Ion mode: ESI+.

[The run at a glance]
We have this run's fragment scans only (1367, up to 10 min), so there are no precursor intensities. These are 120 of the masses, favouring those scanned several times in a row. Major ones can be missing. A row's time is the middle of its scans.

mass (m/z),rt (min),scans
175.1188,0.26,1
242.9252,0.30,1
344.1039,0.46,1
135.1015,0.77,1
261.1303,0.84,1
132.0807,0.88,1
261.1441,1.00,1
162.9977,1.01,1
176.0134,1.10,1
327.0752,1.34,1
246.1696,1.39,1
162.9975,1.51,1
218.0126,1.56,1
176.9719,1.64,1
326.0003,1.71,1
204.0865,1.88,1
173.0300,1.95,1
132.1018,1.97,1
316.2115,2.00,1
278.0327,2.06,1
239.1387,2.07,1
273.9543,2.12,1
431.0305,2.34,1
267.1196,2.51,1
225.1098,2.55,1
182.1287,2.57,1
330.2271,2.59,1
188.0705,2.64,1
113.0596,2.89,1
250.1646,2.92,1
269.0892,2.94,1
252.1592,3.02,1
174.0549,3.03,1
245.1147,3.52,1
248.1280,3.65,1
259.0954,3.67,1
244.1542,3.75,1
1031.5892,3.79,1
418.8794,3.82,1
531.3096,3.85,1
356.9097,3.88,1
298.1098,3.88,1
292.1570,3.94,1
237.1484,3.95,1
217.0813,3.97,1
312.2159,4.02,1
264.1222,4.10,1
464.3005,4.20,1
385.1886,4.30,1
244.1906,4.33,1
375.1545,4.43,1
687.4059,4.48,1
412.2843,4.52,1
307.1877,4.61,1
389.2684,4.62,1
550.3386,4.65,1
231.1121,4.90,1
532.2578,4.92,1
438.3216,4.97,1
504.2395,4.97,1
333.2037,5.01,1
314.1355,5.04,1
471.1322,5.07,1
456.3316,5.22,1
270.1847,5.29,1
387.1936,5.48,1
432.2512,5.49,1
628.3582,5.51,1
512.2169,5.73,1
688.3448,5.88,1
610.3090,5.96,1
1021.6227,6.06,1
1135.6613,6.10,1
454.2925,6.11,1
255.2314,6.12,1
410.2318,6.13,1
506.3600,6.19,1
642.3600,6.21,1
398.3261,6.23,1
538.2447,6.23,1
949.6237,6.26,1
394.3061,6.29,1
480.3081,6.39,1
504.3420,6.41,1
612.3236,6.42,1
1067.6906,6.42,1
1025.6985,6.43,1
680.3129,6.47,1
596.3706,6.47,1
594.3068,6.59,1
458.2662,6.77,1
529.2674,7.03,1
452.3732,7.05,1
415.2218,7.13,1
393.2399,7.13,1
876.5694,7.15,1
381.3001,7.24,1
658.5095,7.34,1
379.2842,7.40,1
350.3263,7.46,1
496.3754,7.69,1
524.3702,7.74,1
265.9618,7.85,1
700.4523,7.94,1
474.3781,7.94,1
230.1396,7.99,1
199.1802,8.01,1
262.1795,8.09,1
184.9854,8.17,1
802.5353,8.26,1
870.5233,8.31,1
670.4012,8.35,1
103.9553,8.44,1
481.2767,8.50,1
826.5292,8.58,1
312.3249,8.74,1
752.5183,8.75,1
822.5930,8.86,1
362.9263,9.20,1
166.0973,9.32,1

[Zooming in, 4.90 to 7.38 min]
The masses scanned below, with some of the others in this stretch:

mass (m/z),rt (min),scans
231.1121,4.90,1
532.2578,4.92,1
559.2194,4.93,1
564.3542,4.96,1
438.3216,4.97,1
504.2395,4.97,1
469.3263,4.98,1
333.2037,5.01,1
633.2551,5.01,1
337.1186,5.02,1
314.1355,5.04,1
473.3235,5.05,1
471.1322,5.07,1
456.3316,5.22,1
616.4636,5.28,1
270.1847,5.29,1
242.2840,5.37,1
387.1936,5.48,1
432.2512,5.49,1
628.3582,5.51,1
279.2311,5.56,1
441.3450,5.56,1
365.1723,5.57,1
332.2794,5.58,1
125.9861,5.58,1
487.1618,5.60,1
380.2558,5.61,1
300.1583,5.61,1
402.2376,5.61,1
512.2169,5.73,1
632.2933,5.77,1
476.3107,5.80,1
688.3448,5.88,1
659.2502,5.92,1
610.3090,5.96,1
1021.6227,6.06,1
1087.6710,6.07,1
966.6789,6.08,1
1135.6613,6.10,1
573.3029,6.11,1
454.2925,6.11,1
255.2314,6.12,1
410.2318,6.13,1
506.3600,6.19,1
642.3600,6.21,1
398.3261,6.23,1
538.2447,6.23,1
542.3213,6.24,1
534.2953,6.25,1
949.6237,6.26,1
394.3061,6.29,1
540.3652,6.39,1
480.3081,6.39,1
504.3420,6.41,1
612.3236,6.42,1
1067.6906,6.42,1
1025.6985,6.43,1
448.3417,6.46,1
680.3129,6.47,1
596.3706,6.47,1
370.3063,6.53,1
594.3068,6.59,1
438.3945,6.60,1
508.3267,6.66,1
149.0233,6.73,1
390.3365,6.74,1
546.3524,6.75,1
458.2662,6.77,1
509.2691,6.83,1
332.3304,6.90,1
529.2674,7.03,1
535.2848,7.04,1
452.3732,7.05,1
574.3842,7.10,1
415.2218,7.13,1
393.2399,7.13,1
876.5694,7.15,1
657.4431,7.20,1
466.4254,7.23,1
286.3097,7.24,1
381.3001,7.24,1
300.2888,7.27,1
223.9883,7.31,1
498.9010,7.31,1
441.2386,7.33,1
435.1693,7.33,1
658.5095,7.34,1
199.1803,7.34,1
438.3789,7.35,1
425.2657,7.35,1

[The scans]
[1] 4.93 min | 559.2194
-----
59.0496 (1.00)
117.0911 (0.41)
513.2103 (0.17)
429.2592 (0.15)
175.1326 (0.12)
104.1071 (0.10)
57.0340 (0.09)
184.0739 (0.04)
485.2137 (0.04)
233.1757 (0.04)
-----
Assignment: Low-mass fragments fit 117.0911 C6H13O2+, 104.1071 C5H14NO+, 59.0496 C3H7O+, 57.0340 C3H5O+.

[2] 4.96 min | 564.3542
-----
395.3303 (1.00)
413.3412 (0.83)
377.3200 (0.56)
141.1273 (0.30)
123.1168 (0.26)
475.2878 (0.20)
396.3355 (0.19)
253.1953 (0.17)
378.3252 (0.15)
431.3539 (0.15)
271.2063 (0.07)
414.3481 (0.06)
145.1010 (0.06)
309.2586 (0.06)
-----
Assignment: Ion C28H54NO8S+, likely [M+NH4]+ of C28H50O8S; structure open.

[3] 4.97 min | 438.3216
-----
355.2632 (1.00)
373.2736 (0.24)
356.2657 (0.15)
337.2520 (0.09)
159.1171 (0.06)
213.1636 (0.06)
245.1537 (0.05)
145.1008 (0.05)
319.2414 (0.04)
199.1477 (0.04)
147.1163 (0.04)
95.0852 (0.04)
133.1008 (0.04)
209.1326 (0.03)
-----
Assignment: Best ion formula, uncertain: C25H44NO5+.
Peak formulas, by exact mass: 145.1008 = C11H13+; 147.1163 = C11H15+; 159.1171 = C12H15+; 199.1477 = C15H19+; 213.1636 = C16H21+; 319.2414 = C24H31+; 337.2520 = C24H33O+; 355.2632 = C24H35O2+; 373.2736 = C24H37O3+

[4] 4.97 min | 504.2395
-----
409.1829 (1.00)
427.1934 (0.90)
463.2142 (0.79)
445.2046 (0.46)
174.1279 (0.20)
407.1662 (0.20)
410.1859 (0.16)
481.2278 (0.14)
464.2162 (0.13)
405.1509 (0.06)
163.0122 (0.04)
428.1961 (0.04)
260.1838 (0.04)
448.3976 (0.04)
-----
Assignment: Best ion formula, uncertain: C25H39NNaO6S+. This ion alone may not settle the call.
Peak formulas, by exact mass: 174.1279 = C12H16N+; 409.1829 = C25H29O3S+; 427.1934 = C25H31O4S+; 445.2046 = C25H33O5S+; 463.2142 = C25H35O6S+

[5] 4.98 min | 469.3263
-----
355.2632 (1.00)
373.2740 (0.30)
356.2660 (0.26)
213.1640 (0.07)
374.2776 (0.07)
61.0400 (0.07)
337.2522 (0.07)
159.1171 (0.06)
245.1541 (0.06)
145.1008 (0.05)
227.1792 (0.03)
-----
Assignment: Ion C25H45N2O6+, likely [M+NH4]+ of C25H41NO6; structure open.
Peak formulas, by exact mass: 145.1008 = C11H13+; 159.1171 = C12H15+; 213.1640 = C16H21+; 245.1541 = C16H21O2+; 337.2522 = C24H33O+; 355.2632 = C24H35O2+; 373.2740 = C24H37O3+
Structure candidates for C25H41NO6 [M+NH4]+, most likely first: CC(CCC(=O)O)C1CCC2C3C(O)CC4CC(OC(N)=O)CCC4(C)C3CC(O)C12C (in silico) (0.22); something else (0.78)

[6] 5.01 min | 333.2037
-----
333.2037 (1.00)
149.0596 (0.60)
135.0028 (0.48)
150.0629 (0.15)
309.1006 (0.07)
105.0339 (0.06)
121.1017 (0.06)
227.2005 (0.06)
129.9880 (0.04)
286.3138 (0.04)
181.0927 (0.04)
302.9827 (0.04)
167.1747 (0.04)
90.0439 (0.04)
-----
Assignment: Best ion formula, uncertain: C18H30NaO4+. This scan alone may not settle the call.

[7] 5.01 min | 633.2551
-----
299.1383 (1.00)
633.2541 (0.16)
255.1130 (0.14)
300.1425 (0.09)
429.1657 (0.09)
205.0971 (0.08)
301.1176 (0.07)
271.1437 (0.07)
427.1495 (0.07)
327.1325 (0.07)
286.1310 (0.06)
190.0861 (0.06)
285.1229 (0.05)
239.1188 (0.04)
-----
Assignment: Best ion formula, uncertain: C33H37N4O9+.
Peak formulas, by exact mass: 190.0861 = C11H12NO2+; 205.0971 = C11H13N2O2+; 239.1188 = C15H15N2O+; 255.1130 = C15H15N2O2+; 271.1437 = C16H19N2O2+; 285.1229 = C16H17N2O3+; 299.1383 = C17H19N2O3+; 301.1176 = C16H17N2O4+; 427.1495 = C22H23N2O7+; 429.1657 = C22H25N2O7+; 633.2541 = precursor

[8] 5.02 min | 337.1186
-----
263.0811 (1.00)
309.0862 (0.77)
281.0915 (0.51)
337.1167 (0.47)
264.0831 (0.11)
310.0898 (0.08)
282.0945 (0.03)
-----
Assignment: Tentative formulas, best first: C19H17N2O4+ 0.46.

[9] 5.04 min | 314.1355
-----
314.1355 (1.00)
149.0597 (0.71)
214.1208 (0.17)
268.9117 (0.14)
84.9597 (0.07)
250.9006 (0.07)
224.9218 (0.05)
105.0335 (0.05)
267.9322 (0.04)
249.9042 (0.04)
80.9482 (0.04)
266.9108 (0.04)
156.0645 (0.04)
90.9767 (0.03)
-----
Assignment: Best ion formula, uncertain: C16H21NNaO4+. This ion alone may not settle the call.
Peak formulas, by exact mass: 105.0335 = C7H5O+; 149.0597 = C9H9O2+; 156.0645 = C7H10NO3+; 214.1208 = C12H17NNaO+; 314.1355 = precursor

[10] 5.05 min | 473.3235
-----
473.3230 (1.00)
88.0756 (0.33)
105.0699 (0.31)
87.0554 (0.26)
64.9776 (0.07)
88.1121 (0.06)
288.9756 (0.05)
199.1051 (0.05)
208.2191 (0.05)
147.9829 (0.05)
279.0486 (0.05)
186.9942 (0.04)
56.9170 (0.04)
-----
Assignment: Low-mass fragments fit 105.0699 C8H9+, 88.1121 C5H14N+, 88.0756 C4H10NO+, 87.0554 C3H7N2O+.

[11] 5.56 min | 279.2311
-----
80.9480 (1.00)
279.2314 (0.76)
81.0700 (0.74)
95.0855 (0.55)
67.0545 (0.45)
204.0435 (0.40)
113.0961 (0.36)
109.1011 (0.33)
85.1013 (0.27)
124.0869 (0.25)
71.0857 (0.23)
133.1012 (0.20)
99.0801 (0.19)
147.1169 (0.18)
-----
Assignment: Best ion formula, uncertain: C18H31O2+.
Peak formulas, by exact mass: 67.0545 = C5H7+; 71.0857 = C5H11+; 81.0700 = C6H9+; 85.1013 = C6H13+; 95.0855 = C7H11+; 99.0801 = C6H11O+; 109.1011 = C8H13+; 113.0961 = C7H13O+; 133.1012 = C10H13+; 147.1169 = C11H15+; 279.2314 = precursor

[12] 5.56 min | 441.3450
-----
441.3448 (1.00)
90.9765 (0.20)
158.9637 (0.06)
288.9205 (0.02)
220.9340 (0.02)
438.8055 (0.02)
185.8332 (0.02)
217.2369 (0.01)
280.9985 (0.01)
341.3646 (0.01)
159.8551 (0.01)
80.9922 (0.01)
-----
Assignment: Ion formula C26H46N2NaO2+; adduct and structure open. This ion alone may not settle the call.

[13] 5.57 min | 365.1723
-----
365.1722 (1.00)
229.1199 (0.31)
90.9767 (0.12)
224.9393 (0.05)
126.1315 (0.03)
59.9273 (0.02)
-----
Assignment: Best ion formula, uncertain: C21H26NaO4+.
Peak formulas, by exact mass: 229.1199 = C13H18NaO2+; 365.1722 = precursor
Structure candidates for C21H26O4 [M+Na]+, most likely first: CCC(C)=CC(=O)OC1c2c(C)coc2C(=O)C2=CCCC(C)C21C (0.12); something else (0.88)

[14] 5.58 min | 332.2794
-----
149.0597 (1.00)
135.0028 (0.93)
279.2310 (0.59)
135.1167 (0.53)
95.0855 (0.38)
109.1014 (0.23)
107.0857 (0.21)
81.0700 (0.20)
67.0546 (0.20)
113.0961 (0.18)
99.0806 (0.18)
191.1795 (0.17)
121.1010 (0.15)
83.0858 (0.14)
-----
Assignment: Ion C18H38NO4+, likely [M+NH4]+ of C18H34O4; structure open.
Peak formulas, by exact mass: 67.0546 = C5H7+; 81.0700 = C6H9+; 83.0858 = C6H11+; 95.0855 = C7H11+; 99.0806 = C6H11O+; 107.0857 = C8H11+; 109.1014 = C8H13+; 113.0961 = C7H13O+; 121.1010 = C9H13+; 135.1167 = C10H15+; 279.2310 = C18H31O2+ loss of 2 H2O + NH3

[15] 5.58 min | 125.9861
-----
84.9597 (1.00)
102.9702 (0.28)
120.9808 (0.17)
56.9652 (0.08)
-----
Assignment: Probably not a sample metabolite as such: calcium adduct ion, CaC3H4NO2+.

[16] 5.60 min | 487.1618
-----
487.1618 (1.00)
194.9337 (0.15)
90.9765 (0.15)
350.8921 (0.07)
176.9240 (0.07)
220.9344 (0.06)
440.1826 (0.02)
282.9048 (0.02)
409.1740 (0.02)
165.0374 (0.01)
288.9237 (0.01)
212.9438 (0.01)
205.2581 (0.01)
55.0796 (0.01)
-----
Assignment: Best ion formula, uncertain: C20H34NaO8P2+. This ion alone may not settle the call.

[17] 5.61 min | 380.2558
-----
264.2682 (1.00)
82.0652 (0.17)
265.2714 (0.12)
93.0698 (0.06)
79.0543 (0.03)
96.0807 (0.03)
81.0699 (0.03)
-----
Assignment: C18H38NO5P, seen as [M+H]+: SPBP 18:1;O2. Compound class: sphingoid base phosphate.
Peak formulas, by exact mass: 79.0543 = C6H7+; 81.0699 = C6H9+; 82.0652 = C5H8N+; 93.0698 = C7H9+; 96.0807 = C6H10N+

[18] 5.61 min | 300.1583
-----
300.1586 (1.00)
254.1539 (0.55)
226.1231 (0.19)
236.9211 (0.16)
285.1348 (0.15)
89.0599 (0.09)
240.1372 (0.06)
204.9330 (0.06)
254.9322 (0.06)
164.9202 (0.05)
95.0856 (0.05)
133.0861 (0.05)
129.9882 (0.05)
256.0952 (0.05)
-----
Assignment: Best ion formula, uncertain: C18H22NO3+. This scan alone may not settle the call.
Peak formulas, by exact mass: 95.0856 = C7H11+; 226.1231 = C15H16NO+ loss of C3H6O2; 254.1539 = C17H20NO+ loss of CH2O2; 300.1586 = precursor

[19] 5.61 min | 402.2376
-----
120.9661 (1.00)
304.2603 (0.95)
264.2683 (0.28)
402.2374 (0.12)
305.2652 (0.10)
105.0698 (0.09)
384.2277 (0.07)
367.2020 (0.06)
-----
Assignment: Elutes with scan 17, and the two masses fit one molecule, C18H38NO5P, as [M+H]+ there and [M+Na]+ here. That would make the ion C18H38NNaO5P+.

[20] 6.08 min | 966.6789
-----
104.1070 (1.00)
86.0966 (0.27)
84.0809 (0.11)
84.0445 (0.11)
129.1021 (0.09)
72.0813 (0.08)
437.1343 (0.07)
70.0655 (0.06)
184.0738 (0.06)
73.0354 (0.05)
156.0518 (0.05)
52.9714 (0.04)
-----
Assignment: Low-mass fragments fit 129.1021 C6H13N2O+, 104.1070 C5H14NO+, 86.0966 C5H12N+, 84.0809 C5H10N+, 84.0445 C4H6NO+, 72.0813 C4H10N+, 70.0655 C4H8N+. Often a marker: 104.1070 (choline); isomers are possible.

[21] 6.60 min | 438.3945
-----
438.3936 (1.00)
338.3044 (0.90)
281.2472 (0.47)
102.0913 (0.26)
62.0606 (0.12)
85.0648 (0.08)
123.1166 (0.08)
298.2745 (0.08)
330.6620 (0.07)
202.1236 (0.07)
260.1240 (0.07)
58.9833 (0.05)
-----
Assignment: Ion C27H52NO3+, likely [M+H]+ of C27H51NO3; structure open.
Peak formulas, by exact mass: 62.0606 = C2H8NO+; 85.0648 = C5H9O+; 102.0913 = C5H12NO+; 123.1166 = C9H15+; 281.2472 = C18H33O2+; 298.2745 = C18H36NO2+; 338.3044 = C21H40NO2+; 438.3936 = precursor

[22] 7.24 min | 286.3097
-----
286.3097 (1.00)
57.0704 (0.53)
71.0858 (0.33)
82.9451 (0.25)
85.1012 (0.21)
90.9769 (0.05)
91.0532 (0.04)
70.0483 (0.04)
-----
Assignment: Ion formula C18H40NO+; adduct and structure open.
Peak formulas, by exact mass: 57.0704 = C4H9+; 71.0858 = C5H11+; 85.1012 = C6H13+; 286.3097 = precursor

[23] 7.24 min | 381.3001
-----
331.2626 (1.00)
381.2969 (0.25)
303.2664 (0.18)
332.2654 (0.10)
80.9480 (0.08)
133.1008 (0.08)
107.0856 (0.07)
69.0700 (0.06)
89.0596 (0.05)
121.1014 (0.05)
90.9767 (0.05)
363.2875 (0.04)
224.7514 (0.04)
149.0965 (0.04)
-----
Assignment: Ion formula C23H41O4+; adduct and structure open.
Peak formulas, by exact mass: 69.0700 = C5H9+; 107.0856 = C8H11+; 121.1014 = C9H13+; 133.1008 = C10H13+; 331.2626 = C22H35O2+; 381.2969 = precursor

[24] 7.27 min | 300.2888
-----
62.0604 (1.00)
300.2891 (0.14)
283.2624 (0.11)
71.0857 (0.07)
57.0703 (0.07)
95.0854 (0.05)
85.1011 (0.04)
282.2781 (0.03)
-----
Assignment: [M+H]+, C18H37NO2, CCCCCCCCCCCCCCCC(=O)NCCO, Palmitoylethanolamide [level 2] Shorthand NAE 16:0. Chain, branch and double-bond positions are not determined. Compound class: Carboximidic acids and derivatives.
Peak formulas, by exact mass: 57.0703 = C4H9+; 62.0604 = C2H8NO+; 71.0857 = C5H11+; 85.1011 = C6H13+; 95.0854 = C7H11+; 282.2781 = C18H36NO+ loss of H2O; 283.2624 = C18H35O2+ loss of NH3; 300.2891 = precursor

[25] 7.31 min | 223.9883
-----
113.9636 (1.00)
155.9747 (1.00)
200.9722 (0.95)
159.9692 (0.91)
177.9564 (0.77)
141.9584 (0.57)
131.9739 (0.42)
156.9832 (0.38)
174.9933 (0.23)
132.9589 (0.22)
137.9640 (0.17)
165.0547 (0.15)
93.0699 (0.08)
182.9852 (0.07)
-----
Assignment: Reads as inorganic or metal-containing ion.

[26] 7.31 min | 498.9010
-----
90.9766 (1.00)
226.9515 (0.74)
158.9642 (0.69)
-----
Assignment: Reads as salt cluster ion.

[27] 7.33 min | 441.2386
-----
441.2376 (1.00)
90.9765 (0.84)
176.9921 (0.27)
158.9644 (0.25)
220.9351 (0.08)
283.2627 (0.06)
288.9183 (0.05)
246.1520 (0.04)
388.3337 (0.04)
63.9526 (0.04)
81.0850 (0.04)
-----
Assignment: Best ion formula, uncertain: C21H39NaO6P+. This scan alone may not settle the call.

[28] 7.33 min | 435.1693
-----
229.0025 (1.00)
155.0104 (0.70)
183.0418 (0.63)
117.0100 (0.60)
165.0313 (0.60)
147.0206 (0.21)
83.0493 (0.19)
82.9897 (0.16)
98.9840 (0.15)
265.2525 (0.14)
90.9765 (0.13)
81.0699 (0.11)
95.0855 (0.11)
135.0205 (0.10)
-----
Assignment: Ion C19H33O7P2+, likely [M+H]+ of C19H32O7P2; structure open. Likely class: Benzene and substituted derivatives.
Peak formulas, by exact mass: 81.0699 = C6H9+; 82.9897 = H4O3P+; 83.0493 = C5H7O+; 95.0855 = C7H11+; 98.9840 = H4O4P+; 135.0205 = C4H8O3P+; 147.0206 = C5H8O3P+; 165.0313 = C5H10O4P+; 229.0025 = C5H11O6P2+; 265.2525 = C18H33O+
Structure candidates for C19H32O7P2 [M+H]+, most likely first: CC(C)(C)c1ccc(OP2OCC(CO)(COP(O)O)CO2)c(C(C)(C)C)c1 (in silico) (0.20); something else (0.80)

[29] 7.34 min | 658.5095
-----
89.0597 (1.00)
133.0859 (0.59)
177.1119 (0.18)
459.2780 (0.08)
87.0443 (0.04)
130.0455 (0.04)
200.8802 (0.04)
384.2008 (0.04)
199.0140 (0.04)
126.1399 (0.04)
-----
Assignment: Ion C33H72NO11+, likely [M+NH4]+ of C33H68O11; structure open. Likely class: Organooxygen compounds.
Peak formulas, by exact mass: 87.0443 = C4H7O2+; 89.0597 = C4H9O2+; 133.0859 = C6H13O3+; 177.1119 = C8H17O4+
Structure candidates for C33H68O11 [M+NH4]+, most likely first: C13-Alcohol-10-ethoxylate, CCCCCCCCCCCCCOCCOCCOCCOCCOCCOCCOCCOCCOCCOCCO (0.23); CCCCCCCCCCCC(C)OCCOCCOCCOCCOCCOCCOCCOCCOCCOCCO (0.20); CC(C)CCCCCCCCCCOCCOCCOCCOCCOCCOCCOCCOCCOCCOCCO (0.05); something else (0.52)

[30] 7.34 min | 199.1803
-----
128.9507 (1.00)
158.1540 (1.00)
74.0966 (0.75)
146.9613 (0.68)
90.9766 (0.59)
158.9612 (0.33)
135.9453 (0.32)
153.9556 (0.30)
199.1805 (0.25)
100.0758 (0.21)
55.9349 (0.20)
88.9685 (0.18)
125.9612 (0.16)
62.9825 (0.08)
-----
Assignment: Best ion formula, uncertain: C11H23N2O+. Much of the strong signal is not assigned to this ion.

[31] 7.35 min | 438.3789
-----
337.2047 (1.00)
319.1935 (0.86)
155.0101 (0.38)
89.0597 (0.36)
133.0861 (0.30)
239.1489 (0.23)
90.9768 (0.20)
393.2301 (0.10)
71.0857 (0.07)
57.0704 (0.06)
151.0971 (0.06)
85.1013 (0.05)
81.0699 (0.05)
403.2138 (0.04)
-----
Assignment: Ion formula C23H52NO6+; adduct and structure open. This scan alone may not settle the call. Much of the strong signal is not assigned to this ion.

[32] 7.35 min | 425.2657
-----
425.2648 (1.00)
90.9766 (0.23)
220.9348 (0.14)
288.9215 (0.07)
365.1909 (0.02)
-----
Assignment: Ion formula C25H38NaO4+; adduct and structure open. This ion alone may not settle the call.

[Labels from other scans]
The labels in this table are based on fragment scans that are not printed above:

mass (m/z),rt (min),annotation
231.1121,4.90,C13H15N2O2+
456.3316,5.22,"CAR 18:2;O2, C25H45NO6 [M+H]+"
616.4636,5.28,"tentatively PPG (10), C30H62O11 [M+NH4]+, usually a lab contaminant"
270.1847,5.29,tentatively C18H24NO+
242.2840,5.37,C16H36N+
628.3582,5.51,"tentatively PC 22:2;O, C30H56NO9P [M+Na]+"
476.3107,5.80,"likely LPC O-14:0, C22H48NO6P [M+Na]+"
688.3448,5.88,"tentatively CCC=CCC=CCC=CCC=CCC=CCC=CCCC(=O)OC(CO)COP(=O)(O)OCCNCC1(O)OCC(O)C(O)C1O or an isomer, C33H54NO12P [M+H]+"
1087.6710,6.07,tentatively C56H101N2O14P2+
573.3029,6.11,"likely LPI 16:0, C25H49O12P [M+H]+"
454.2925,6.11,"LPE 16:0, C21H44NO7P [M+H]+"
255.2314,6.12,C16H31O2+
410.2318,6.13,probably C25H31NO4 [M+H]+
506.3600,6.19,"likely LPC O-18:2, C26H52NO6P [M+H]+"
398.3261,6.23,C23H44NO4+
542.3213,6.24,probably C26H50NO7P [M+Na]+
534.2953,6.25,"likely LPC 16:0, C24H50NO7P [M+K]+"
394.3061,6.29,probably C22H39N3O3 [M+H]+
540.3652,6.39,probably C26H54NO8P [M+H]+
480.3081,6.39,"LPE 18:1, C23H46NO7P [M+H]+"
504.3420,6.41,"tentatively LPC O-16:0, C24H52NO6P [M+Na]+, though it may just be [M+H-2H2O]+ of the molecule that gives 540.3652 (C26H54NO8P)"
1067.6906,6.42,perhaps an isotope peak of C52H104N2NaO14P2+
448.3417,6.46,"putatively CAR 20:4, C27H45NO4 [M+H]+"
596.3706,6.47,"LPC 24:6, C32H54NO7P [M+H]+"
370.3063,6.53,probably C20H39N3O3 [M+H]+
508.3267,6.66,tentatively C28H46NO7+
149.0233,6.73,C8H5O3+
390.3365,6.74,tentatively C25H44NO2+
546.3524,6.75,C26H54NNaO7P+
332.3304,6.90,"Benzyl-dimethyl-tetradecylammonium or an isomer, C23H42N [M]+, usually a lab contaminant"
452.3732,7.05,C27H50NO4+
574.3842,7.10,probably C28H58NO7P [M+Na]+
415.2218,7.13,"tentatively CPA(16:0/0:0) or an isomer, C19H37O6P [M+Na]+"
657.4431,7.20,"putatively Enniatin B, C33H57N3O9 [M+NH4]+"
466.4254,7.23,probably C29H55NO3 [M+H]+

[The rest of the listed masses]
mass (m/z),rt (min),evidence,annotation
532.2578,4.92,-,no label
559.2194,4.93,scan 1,no label
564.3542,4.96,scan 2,probably C28H50O8S [M+NH4]+
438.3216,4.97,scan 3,tentatively C25H44NO5+
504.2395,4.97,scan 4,tentatively C25H39NNaO6S+
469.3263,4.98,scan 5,probably C25H41NO6 [M+NH4]+
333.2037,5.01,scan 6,tentatively C18H30NaO4+
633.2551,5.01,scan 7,tentatively C33H37N4O9+
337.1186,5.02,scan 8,no label
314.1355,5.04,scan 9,tentatively C16H21NNaO4+
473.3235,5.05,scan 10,no label
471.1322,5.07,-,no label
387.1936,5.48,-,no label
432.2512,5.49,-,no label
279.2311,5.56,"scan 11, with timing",probably [M+H-2H2O]+ of the molecule that gives 332.2794 (C18H34O4)
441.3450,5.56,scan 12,probably C26H46N2NaO2+
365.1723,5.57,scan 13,tentatively C21H26NaO4+
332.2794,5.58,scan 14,probably C18H34O4 [M+NH4]+
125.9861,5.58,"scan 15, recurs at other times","probably a calcium adduct ion (perhaps background, or a peak's tail)"
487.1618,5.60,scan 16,tentatively C20H34NaO8P2+
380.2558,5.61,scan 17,"putatively SPBP 18:1;O2, C18H38NO5P [M+H]+"
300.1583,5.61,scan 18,tentatively C18H22NO3+
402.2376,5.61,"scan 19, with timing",probably [M+Na]+ of the molecule that gives 380.2558 (putatively SPBP 18:1;O2)
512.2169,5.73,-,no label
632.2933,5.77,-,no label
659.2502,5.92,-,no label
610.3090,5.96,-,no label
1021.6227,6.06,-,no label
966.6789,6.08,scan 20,no label
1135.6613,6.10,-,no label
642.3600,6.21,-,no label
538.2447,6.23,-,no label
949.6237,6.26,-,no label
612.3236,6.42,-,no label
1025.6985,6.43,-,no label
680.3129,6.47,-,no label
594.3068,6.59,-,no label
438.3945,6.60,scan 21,probably C27H51NO3 [M+H]+
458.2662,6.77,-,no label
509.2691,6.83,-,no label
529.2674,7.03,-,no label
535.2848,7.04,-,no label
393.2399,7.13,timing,probably [M+H]+ of the molecule that gives 415.2218 (tentatively CPA(16:0/0:0) or an isomer)
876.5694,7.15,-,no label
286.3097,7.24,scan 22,C18H40NO+
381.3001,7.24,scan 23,C23H41O4+
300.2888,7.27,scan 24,"putatively Palmitoylethanolamide or an isomer, C18H37NO2 [M+H]+"
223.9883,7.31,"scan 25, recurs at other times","probably an inorganic or metal-containing ion (perhaps background, or a peak's tail)"
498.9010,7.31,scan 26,probably a salt cluster ion
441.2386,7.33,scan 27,tentatively C21H39NaO6P+
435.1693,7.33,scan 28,probably C19H32O7P2 [M+H]+
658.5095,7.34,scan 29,probably C33H68O11 [M+NH4]+
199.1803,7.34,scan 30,tentatively C11H23N2O+ (the spectrum may be mixed)
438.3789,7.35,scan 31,"probably C23H52NO6+ (the spectrum may be mixed), in a PEG-type series, so probably a contaminant"
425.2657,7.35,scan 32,probably C25H38NaO4+

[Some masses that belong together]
- At 5.58 min, 2 masses probably come from one molecule, C18H34O4: 332.2794 [M+NH4]+ and 279.2311 [M+H-2H2O]+.
- At 5.61 min, 2 masses probably come from one molecule, putatively SPBP 18:1;O2 (C18H38NO5P): 380.2558 [M+H]+ and 402.2376 [M+Na]+.
- At 7.13 min, 2 masses probably come from one molecule, tentatively CPA(16:0/0:0) or an isomer (C19H37O6P): 415.2218 [M+Na]+ and 393.2399 [M+H]+.